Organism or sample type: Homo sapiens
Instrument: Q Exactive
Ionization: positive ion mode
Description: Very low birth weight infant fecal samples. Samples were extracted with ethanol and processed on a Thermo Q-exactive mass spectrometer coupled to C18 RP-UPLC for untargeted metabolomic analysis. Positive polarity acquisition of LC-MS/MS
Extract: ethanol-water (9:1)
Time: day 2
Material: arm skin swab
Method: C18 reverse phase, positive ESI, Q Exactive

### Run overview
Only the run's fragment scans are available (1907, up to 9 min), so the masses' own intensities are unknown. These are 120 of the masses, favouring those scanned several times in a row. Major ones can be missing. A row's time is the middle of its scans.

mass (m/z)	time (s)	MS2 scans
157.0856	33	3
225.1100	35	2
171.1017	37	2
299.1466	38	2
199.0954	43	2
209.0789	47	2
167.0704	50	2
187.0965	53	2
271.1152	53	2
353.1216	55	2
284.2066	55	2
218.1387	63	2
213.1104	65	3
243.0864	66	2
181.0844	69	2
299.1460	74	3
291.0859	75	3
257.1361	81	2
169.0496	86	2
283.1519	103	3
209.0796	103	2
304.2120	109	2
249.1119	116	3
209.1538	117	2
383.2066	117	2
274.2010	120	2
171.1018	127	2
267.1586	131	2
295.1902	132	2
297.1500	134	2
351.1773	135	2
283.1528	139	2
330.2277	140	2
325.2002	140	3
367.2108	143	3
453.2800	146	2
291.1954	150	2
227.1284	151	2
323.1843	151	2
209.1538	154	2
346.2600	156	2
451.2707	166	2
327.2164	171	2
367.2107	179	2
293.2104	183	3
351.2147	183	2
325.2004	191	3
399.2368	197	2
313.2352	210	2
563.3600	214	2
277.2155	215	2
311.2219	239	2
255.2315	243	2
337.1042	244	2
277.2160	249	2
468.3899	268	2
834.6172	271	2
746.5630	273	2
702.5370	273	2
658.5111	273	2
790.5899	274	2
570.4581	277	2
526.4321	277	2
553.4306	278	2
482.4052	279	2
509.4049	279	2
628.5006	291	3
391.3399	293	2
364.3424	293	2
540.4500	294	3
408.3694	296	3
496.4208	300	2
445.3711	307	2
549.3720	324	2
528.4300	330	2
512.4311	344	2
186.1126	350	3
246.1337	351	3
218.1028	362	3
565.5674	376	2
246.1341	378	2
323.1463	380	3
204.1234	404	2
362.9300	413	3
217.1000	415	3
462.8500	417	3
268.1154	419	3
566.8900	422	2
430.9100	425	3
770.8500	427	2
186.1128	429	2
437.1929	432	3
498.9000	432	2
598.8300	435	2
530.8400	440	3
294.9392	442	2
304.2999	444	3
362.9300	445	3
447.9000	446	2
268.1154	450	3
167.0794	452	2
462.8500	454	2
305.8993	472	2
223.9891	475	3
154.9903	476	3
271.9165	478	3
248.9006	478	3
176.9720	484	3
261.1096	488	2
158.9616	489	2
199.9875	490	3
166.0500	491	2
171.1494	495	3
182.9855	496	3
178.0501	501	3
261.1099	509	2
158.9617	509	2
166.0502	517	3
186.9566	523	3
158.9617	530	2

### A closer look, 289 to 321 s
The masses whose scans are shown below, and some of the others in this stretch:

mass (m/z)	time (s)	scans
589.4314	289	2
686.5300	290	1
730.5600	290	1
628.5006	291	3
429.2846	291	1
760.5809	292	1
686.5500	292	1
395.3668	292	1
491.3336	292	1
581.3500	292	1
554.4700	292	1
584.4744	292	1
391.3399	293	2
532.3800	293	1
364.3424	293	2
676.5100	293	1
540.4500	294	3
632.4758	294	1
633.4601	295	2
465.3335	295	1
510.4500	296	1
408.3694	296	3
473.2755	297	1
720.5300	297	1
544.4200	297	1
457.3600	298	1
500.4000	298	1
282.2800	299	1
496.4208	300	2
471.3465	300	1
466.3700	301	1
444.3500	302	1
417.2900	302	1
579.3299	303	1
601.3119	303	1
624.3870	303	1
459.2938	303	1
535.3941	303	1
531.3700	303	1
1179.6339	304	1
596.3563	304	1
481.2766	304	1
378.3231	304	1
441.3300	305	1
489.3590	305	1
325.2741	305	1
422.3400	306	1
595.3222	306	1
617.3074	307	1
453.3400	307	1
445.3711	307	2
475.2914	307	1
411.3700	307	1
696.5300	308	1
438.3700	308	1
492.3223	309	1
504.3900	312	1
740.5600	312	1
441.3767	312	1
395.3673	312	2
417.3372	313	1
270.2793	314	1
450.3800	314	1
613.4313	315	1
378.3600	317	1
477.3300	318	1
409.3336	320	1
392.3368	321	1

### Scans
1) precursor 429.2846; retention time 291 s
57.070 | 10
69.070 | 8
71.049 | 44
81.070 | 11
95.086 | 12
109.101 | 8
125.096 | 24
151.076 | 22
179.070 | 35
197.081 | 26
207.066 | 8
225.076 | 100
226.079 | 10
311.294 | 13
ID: Ion C23H41O7+, likely [M+H]+ of C23H40O7; structure open.
Annotated peaks:
  311.294 C20H39O2+
  225.076 C11H13O5+
  207.066 C11H11O4+
  197.081 C10H13O4+
  179.070 C10H11O3+
  151.076 C9H11O2+
  109.101 C8H13+
  95.086 C7H11+
  81.070 C6H9+
  71.049 C4H7O+
  69.070 C5H9+
  57.070 C4H9+

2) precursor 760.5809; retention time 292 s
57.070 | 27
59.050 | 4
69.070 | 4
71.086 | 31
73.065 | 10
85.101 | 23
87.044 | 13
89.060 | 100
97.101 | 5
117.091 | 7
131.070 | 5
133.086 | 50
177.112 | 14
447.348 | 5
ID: [M+NH4]+ of C38H78O13; a weak lead is CCCCCCCCCCCCCCOCCOCCOCCOCCOCCOCCOCCOCCOCCOCCOCCOCCO or something close to it. Likely class: Organooxygen compounds.
Annotated peaks:
  177.112 C8H17O4+
  133.086 C6H13O3+
  131.070 C6H11O3+
  117.091 C6H13O2+
  97.101 C7H13+
  89.060 C4H9O2+
  87.044 C4H7O2+
  85.101 C6H13+
  73.065 C4H9O+
  71.086 C5H11+
  57.070 C4H9+

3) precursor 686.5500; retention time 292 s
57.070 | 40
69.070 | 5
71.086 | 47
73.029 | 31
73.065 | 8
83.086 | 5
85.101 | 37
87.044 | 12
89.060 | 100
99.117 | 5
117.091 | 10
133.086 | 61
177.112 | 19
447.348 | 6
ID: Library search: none. No formula scored well. By mass alone: 99.117 C7H15+, 89.060 C4H9O2+, 87.044 C4H7O2+, 85.101 C6H13+, 83.086 C6H11+, 73.029 C3H5O2+, 71.086 C5H11+, 69.070 C5H9+, 57.070 C4H9+. Possible markers: 89.060 (polyethylene glycol unit).

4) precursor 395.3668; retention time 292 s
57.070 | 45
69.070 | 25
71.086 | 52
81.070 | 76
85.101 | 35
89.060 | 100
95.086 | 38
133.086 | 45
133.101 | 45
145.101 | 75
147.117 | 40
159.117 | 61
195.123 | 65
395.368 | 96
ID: Tentative composition C29H47+. Likely class: Steroids and steroid derivatives. A better scan would help confirm this.
Annotated peaks:
  395.368 precursor
  159.117 C12H15+
  147.117 C11H15+
  145.101 C11H13+
  133.101 C10H13+
  95.086 C7H11+
  85.101 C6H13+
  81.070 C6H9+
  71.086 C5H11+
  69.070 C5H9+
  57.070 C4H9+

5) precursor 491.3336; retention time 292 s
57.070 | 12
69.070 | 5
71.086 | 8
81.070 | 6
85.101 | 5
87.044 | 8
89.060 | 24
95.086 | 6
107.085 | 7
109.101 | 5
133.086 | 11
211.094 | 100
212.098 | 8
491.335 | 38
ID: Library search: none. Ranked ion formulas (unconfirmed): C27H48NaO6+, score 0.16. By mass alone: 109.101 C8H13+, 107.085 C8H11+, 95.086 C7H11+, 89.060 C4H9O2+, 87.044 C4H7O2+, 85.101 C6H13+, 81.070 C6H9+, 71.086 C5H11+, 57.070 C4H9+. Possible markers: 89.060 (polyethylene glycol unit).

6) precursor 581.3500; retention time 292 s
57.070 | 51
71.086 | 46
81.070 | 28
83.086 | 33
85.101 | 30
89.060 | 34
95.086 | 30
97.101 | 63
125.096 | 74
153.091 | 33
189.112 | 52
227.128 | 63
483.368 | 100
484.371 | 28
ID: Likely the lipid PA 25:1;O2 (C28H53O10P, [M+H]+).
Annotated peaks:
  483.368 C28H51O6+ (H3PO4 lost)
  227.128 C12H19O4+
  189.112 C9H17O4+
  153.091 C9H13O2+
  97.101 C7H13+
  95.086 C7H11+
  89.060 C4H9O2+
  85.101 C6H13+
  83.086 C6H11+
  81.070 C6H9+
  71.086 C5H11+
  57.070 C4H9+

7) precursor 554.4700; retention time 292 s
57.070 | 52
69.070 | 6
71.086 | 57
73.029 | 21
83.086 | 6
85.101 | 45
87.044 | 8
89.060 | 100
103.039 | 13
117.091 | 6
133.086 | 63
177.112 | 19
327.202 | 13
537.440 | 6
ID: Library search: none. No formula scored well. By mass alone: 103.039 C4H7O3+, 89.060 C4H9O2+, 87.044 C4H7O2+, 85.101 C6H13+, 83.086 C6H11+, 73.029 C3H5O2+, 71.086 C5H11+, 69.070 C5H9+, 57.070 C4H9+. Possible markers: 89.060 (polyethylene glycol unit).

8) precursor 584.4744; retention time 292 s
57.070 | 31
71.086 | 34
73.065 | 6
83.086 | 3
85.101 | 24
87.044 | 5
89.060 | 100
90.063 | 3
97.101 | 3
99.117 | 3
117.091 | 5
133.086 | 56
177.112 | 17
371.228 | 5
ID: [M+NH4]+ of C30H62O9; a weak lead is CCCCCCCCCCCCCCOCCOCCOCCOCCOCCOCCOCCOCCO or something close to it. Likely class: Organooxygen compounds.
Annotated peaks:
  371.228 C16H35O9+
  177.112 C8H17O4+
  133.086 C6H13O3+
  117.091 C6H13O2+
  89.060 C4H9O2+
  87.044 C4H7O2+
  85.101 C6H13+
  73.065 C4H9O+
  71.086 C5H11+
  57.070 C4H9+

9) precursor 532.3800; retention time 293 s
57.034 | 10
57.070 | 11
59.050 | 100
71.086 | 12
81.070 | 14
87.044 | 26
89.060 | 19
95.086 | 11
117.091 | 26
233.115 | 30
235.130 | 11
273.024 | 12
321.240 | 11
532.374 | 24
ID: Tentative composition C26H55NNaO8+. Another ion of the same compound would help confirm this.
Annotated peaks:
  117.091 C6H13O2+
  95.086 C7H11+
  89.060 C4H9O2+
  87.044 C4H7O2+
  81.070 C6H9+
  71.086 C5H11+
  59.050 C3H7O+
  57.070 C4H9+
  57.034 C3H5O+

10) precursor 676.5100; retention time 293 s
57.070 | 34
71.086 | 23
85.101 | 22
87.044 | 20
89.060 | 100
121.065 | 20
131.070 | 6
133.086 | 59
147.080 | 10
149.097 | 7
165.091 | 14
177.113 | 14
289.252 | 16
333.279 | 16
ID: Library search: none. No formula scored well. By mass alone: 149.097 C10H13O+, 89.060 C4H9O2+, 87.044 C4H7O2+, 85.101 C6H13+, 71.086 C5H11+, 57.070 C4H9+. Possible markers: 89.060 (polyethylene glycol unit).

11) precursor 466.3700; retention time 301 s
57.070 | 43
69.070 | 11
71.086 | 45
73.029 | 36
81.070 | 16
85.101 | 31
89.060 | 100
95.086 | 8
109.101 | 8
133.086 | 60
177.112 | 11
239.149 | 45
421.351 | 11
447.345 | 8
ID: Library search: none. No formula scored well. Neutral losses: CH3NO to 421.351. By mass alone: 109.101 C8H13+, 95.086 C7H11+, 89.060 C4H9O2+, 85.101 C6H13+, 81.070 C6H9+, 73.029 C3H5O2+, 71.086 C5H11+, 69.070 C5H9+, 57.070 C4H9+. Possible markers: 89.060 (polyethylene glycol unit).

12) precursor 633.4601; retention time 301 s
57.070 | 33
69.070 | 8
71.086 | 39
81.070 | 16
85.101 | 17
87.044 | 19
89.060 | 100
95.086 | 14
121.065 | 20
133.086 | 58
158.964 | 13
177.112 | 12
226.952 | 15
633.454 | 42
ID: Tentative composition C34H65O10+. Another ion of the same compound would help confirm this.
Annotated peaks:
  633.454 precursor
  121.065 C8H9O+
  95.086 C7H11+
  87.044 C4H7O2+
  85.101 C6H13+
  81.070 C6H9+
  71.086 C5H11+
  69.070 C5H9+
  57.070 C4H9+

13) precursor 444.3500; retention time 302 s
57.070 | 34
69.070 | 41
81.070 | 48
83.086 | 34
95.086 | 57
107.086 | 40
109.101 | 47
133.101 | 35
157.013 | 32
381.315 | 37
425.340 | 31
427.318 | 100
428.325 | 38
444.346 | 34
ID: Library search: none. No formula scored well. By mass alone: 133.101 C10H13+, 109.101 C8H13+, 107.086 C8H11+, 95.086 C7H11+, 83.086 C6H11+, 81.070 C6H9+, 69.070 C5H9+, 57.070 C4H9+.

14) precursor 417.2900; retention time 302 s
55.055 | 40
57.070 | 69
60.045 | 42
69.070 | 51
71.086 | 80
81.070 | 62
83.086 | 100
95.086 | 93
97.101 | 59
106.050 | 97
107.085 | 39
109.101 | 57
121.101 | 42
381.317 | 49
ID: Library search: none. No formula scored well. By mass alone: 109.101 C8H13+, 107.085 C8H11+, 106.050 C3H8NO3+, 97.101 C7H13+, 95.086 C7H11+, 83.086 C6H11+, 81.070 C6H9+, 71.086 C5H11+, 69.070 C5H9+, 60.045 C2H6NO+, 57.070 C4H9+, 55.055 C4H7+.

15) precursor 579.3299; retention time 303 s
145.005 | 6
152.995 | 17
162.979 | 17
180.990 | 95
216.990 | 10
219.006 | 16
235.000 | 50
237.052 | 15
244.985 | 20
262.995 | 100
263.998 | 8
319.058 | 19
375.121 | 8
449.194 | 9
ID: Tentative composition C28H52O10P+.
Annotated peaks:
  449.194 C20H34O9P+
  262.995 C8H8O8P+
  244.985 C8H6O7P+
  237.052 C8H14O6P+
  235.000 C7H8O7P+
  219.006 C7H8O6P+
  216.990 C7H6O6P+
  180.990 C4H6O6P+
  162.979 C4H4O5P+
  152.995 C3H6O5P+
  145.005 C5H6O3P+

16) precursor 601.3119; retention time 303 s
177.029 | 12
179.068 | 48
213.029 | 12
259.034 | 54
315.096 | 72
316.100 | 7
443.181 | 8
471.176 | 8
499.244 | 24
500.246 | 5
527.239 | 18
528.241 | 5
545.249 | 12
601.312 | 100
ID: Ion C28H51NaO10P+, likely [M+Na]+ of C28H51O10P; structure open.
Annotated peaks:
  601.312 precursor
  545.249 C24H43NaO10P+ (C4H8 lost)
  527.239 C24H41NaO9P+ (C4H10O lost)
  471.176 C20H33NaO9P+
  443.181 C19H33NaO8P+
  315.096 C12H21NaO6P+
  259.034 C8H13NaO6P+
  213.029 C7H11NaO4P+
  179.068 C8H12NaO3+
  177.029 C4H11NaO4P+

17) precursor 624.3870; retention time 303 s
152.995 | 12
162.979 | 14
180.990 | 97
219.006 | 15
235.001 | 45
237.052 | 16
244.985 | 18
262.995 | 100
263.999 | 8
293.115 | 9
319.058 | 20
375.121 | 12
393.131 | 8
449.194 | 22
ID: Tentative composition C30H59NO10P+.
Annotated peaks:
  319.058 C12H16O8P+
  293.115 C12H22O6P+
  262.995 C8H8O8P+
  244.985 C8H6O7P+
  237.052 C8H14O6P+
  235.001 C7H8O7P+
  219.006 C7H8O6P+
  180.990 C4H6O6P+
  162.979 C4H4O5P+
  152.995 C3H6O5P+

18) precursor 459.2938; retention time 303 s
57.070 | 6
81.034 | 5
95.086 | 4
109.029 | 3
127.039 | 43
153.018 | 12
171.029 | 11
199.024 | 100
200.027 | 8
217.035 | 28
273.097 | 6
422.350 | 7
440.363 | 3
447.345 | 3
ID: Ion C24H43O8+, likely [M+H]+ of C24H42O8; structure open. Likely class: Carboxylic acids and derivatives. A better scan would help confirm this.
Annotated peaks:
  273.097 C12H17O7+
  217.035 C8H9O7+
  199.024 C8H7O6+
  171.029 C7H7O5+
  153.018 C7H5O4+
  127.039 C6H7O3+
  81.034 C5H5O+
  57.070 C4H9+
Structure candidates for C24H42O8 [M+H]+, most likely first:
  tetrabutyl butane-1,2,3,4-tetracarboxylate, CCCCOC(=O)CC(C(=O)OCCCC)C(CC(=O)OCCCC)C(=O)OCCCC (0.30)
  tetrakis(2-methylpropyl) butane-1,2,3,4-tetracarboxylate, CC(C)COC(=O)CC(C(=O)OCC(C)C)C(CC(=O)OCC(C)C)C(=O)OCC(C)C (0.10)
  tetrabutan-2-yl butane-1,2,3,4-tetracarboxylate, CCC(C)OC(=O)CC(C(=O)OC(C)CC)C(CC(=O)OC(C)CC)C(=O)OC(C)CC (0.04)
  tetratert-butyl butane-1,2,3,4-tetracarboxylate, CC(C)(C)OC(=O)CC(C(=O)OC(C)(C)C)C(CC(=O)OC(C)(C)C)C(=O)OC(C)(C)C (0.03)
  something else (0.53)

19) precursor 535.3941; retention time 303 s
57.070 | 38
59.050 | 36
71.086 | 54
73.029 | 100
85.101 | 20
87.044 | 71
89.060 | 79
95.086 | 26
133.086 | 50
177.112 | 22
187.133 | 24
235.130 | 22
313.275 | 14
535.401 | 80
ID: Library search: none. Ranked ion formulas (unconfirmed): C27H55N2O8+, score 0.09. By mass alone: 95.086 C7H11+, 89.060 C4H9O2+, 87.044 C4H7O2+, 85.101 C6H13+, 73.029 C3H5O2+, 71.086 C5H11+, 59.050 C3H7O+, 57.070 C4H9+. Possible markers: 89.060 (polyethylene glycol unit).

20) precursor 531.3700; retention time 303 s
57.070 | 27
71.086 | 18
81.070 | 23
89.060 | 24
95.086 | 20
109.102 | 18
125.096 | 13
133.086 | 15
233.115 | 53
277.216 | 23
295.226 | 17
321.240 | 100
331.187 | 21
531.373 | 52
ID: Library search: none. No formula scored well. By mass alone: 109.102 C8H13+, 95.086 C7H11+, 89.060 C4H9O2+, 81.070 C6H9+, 71.086 C5H11+, 57.070 C4H9+. Possible markers: 89.060 (polyethylene glycol unit).

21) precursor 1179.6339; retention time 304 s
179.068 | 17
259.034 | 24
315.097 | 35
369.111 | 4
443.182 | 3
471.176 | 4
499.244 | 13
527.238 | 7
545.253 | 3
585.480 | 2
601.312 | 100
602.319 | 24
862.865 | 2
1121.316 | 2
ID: Appears at about the same time as scan 16, and together they fit one molecule, C28H51O10P, as [M+Na]+ there and [2M+Na]+ here. So this ion is probably C56H102NaO20P2+.

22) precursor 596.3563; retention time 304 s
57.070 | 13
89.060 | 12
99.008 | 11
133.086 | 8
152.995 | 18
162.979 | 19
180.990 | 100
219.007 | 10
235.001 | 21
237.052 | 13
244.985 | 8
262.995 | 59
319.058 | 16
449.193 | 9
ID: Comes out with scan 16, and the two masses fit one molecule, C28H51O10P, as [M+Na]+ there and [M+NH4]+ here. The ion is then C28H55NO10P+.
Annotated peaks:
  319.058 C12H16O8P+
  262.995 C8H8O8P+
  244.985 C8H6O7P+
  237.052 C8H14O6P+
  235.001 C7H8O7P+
  180.990 C4H6O6P+
  162.979 C4H4O5P+
  152.995 C3H6O5P+
  133.086 C6H13O3+
  99.008 C4H3O3+
  89.060 C4H9O2+
  57.070 C4H9+
Structure candidates for C28H51O10P [M+NH4]+, most likely first:
  CCCCOC(=O)CC(C(=O)OCCCC)P(=O)(OCCCC)C(CC(=O)OCCCC)C(=O)OCCCC (in silico) (0.16)
  something else (0.84)

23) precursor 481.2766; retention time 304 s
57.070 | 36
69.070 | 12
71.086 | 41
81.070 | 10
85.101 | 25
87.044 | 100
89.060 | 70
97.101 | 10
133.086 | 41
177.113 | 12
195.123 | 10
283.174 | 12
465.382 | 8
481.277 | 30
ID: Comes out with scan 18, and together they fit one molecule, C24H42O8, as [M+H]+ there and [M+Na]+ here. The ion is then C24H42NaO8+.
Annotated peaks:
  481.277 precursor
  283.174 C12H27O7+
  195.123 C8H19O5+
  177.113 C8H17O4+
  133.086 C6H13O3+
  97.101 C7H13+
  89.060 C4H9O2+
  87.044 C4H7O2+
  85.101 C6H13+
  81.070 C6H9+
  71.086 C5H11+
  69.070 C5H9+
  57.070 C4H9+

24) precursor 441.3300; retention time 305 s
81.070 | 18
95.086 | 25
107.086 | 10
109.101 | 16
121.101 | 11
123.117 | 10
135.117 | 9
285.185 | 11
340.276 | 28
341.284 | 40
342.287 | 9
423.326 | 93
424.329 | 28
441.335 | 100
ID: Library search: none. No formula scored well. By mass alone: 135.117 C10H15+, 123.117 C9H15+, 109.101 C8H13+, 107.086 C8H11+, 95.086 C7H11+, 81.070 C6H9+.

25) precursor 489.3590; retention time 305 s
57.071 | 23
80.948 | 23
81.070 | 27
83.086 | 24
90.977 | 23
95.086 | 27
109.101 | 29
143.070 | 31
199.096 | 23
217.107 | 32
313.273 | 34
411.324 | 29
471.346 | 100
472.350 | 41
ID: Tentative composition C30H49O5+.
Annotated peaks:
  471.346 C30H47O4+ (H2O lost)
  411.324 C28H43O2+ (C2H6O3 lost)
  313.273 C19H37O3+
  217.107 C10H17O5+
  199.096 C10H15O4+
  143.070 C7H11O3+
  109.101 C8H13+
  95.086 C7H11+
  83.086 C6H11+
  81.070 C6H9+
  57.071 C4H9+

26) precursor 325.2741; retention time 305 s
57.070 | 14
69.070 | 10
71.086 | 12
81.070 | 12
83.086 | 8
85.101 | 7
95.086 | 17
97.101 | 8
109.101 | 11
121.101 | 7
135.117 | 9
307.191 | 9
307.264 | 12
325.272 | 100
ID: The ion is C20H37O3+. A better scan would help confirm this.
Annotated peaks:
  325.272 precursor
  307.264 C20H35O2+ (H2O lost)
  135.117 C10H15+
  109.101 C8H13+
  97.101 C7H13+
  95.086 C7H11+
  85.101 C6H13+
  83.086 C6H11+
  81.070 C6H9+
  71.086 C5H11+
  69.070 C5H9+
  57.070 C4H9+

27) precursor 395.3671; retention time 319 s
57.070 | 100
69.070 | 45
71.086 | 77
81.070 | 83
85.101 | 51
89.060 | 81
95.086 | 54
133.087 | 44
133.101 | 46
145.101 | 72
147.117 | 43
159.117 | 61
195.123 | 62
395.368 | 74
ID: Ion C29H47+, likely [M+H-2H2O]+ of C29H50O2; structure open. Likely class: Steroids and steroid derivatives.
Annotated peaks:
  395.368 precursor
  159.117 C12H15+
  147.117 C11H15+
  145.101 C11H13+
  133.101 C10H13+
  95.086 C7H11+
  85.101 C6H13+
  81.070 C6H9+
  71.086 C5H11+
  69.070 C5H9+
  57.070 C4H9+

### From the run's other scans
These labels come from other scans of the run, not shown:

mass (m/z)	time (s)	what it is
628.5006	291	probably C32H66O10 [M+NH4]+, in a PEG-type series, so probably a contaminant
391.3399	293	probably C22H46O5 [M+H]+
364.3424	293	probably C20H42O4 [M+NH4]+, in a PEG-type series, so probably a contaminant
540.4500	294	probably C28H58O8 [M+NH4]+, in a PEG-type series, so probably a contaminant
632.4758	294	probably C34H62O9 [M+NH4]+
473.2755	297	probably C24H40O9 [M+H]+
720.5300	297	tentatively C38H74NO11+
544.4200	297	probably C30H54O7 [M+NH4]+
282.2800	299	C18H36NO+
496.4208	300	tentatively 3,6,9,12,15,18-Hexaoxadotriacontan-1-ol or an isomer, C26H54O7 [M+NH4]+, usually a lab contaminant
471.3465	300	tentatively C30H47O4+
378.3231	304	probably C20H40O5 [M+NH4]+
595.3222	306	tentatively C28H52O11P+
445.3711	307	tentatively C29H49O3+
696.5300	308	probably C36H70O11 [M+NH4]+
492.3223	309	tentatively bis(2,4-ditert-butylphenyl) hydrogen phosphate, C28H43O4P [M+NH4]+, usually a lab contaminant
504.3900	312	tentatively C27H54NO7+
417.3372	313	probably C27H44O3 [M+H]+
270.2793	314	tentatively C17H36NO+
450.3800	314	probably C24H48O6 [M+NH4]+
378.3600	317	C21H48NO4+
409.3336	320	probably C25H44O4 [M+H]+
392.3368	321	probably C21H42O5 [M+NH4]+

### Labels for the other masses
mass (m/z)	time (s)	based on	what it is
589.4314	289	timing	probably [M+Na]+ of the molecule that gives 584.4744 (tentatively CCCCCCCCCCCCCCOCCOCCOCCOCCOCCOCCOCCOCCO or an isomer), usually a lab contaminant
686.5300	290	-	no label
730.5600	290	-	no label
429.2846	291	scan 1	probably C23H40O7 [M+H]+
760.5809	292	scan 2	tentatively CCCCCCCCCCCCCCOCCOCCOCCOCCOCCOCCOCCOCCOCCOCCOCCOCCO or an isomer, C38H78O13 [M+NH4]+, usually a lab contaminant
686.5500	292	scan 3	no label
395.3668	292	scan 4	tentatively C29H47+
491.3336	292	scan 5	no label
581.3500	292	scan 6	likely PA 25:1;O2, C28H53O10P [M+H]+
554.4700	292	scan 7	no label
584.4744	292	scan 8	tentatively CCCCCCCCCCCCCCOCCOCCOCCOCCOCCOCCOCCOCCO or an isomer, C30H62O9 [M+NH4]+, usually a lab contaminant
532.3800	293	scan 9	tentatively C26H55NNaO8+
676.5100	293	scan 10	no label
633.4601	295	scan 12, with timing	tentatively C34H65O10+, though it may just be [M+Na]+ of the molecule that gives 628.5006 (C32H66O10)
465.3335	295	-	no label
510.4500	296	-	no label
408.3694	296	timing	probably [M+NH4]+ of the molecule that gives 391.3399 (C22H46O5)
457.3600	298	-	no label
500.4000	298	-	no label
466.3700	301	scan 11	no label
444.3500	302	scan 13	no label
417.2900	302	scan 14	no label
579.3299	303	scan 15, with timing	probably [M+H]+ of the molecule that gives 596.3563 (C28H51O10P)
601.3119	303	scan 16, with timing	probably [M+Na]+ of the molecule that gives 596.3563 (C28H51O10P)
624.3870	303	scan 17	tentatively C30H59NO10P+
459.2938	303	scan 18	probably C24H42O8 [M+H]+
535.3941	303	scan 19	no label
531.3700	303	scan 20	no label
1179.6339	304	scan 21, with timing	probably [2M+Na]+ of the molecule that gives 596.3563 (C28H51O10P)
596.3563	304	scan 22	probably C28H51O10P [M+NH4]+
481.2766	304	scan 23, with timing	probably [M+Na]+ of the molecule that gives 459.2938 (C24H42O8)
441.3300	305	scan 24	no label
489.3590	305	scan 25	tentatively C30H49O5+
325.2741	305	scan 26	probably C20H37O3+
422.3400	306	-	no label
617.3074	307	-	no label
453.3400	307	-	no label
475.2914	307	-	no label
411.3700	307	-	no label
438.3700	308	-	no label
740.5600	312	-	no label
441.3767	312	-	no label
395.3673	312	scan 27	probably C29H50O2 [M+H-2H2O]+
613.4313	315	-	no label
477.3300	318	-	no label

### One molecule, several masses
- At 292 s, 2 masses probably come from one molecule, tentatively CCCCCCCCCCCCCCOCCOCCOCCOCCOCCOCCOCCOCCO or an isomer (C30H62O9), usually a lab contaminant: 584.4744 [M+NH4]+ and 589.4314 [M+Na]+.
- At 293 s, 2 masses probably come from one molecule, C22H46O5: 391.3399 [M+H]+ and 408.3694 [M+NH4]+.
- At 303 s, 2 masses probably come from one molecule, C24H42O8: 459.2938 [M+H]+ and 481.2766 [M+Na]+.
- At 304 s, 4 masses probably come from one molecule, C28H51O10P: 596.3563 [M+NH4]+, 579.3299 [M+H]+, 601.3119 [M+Na]+ and 1179.6339 [2M+Na]+.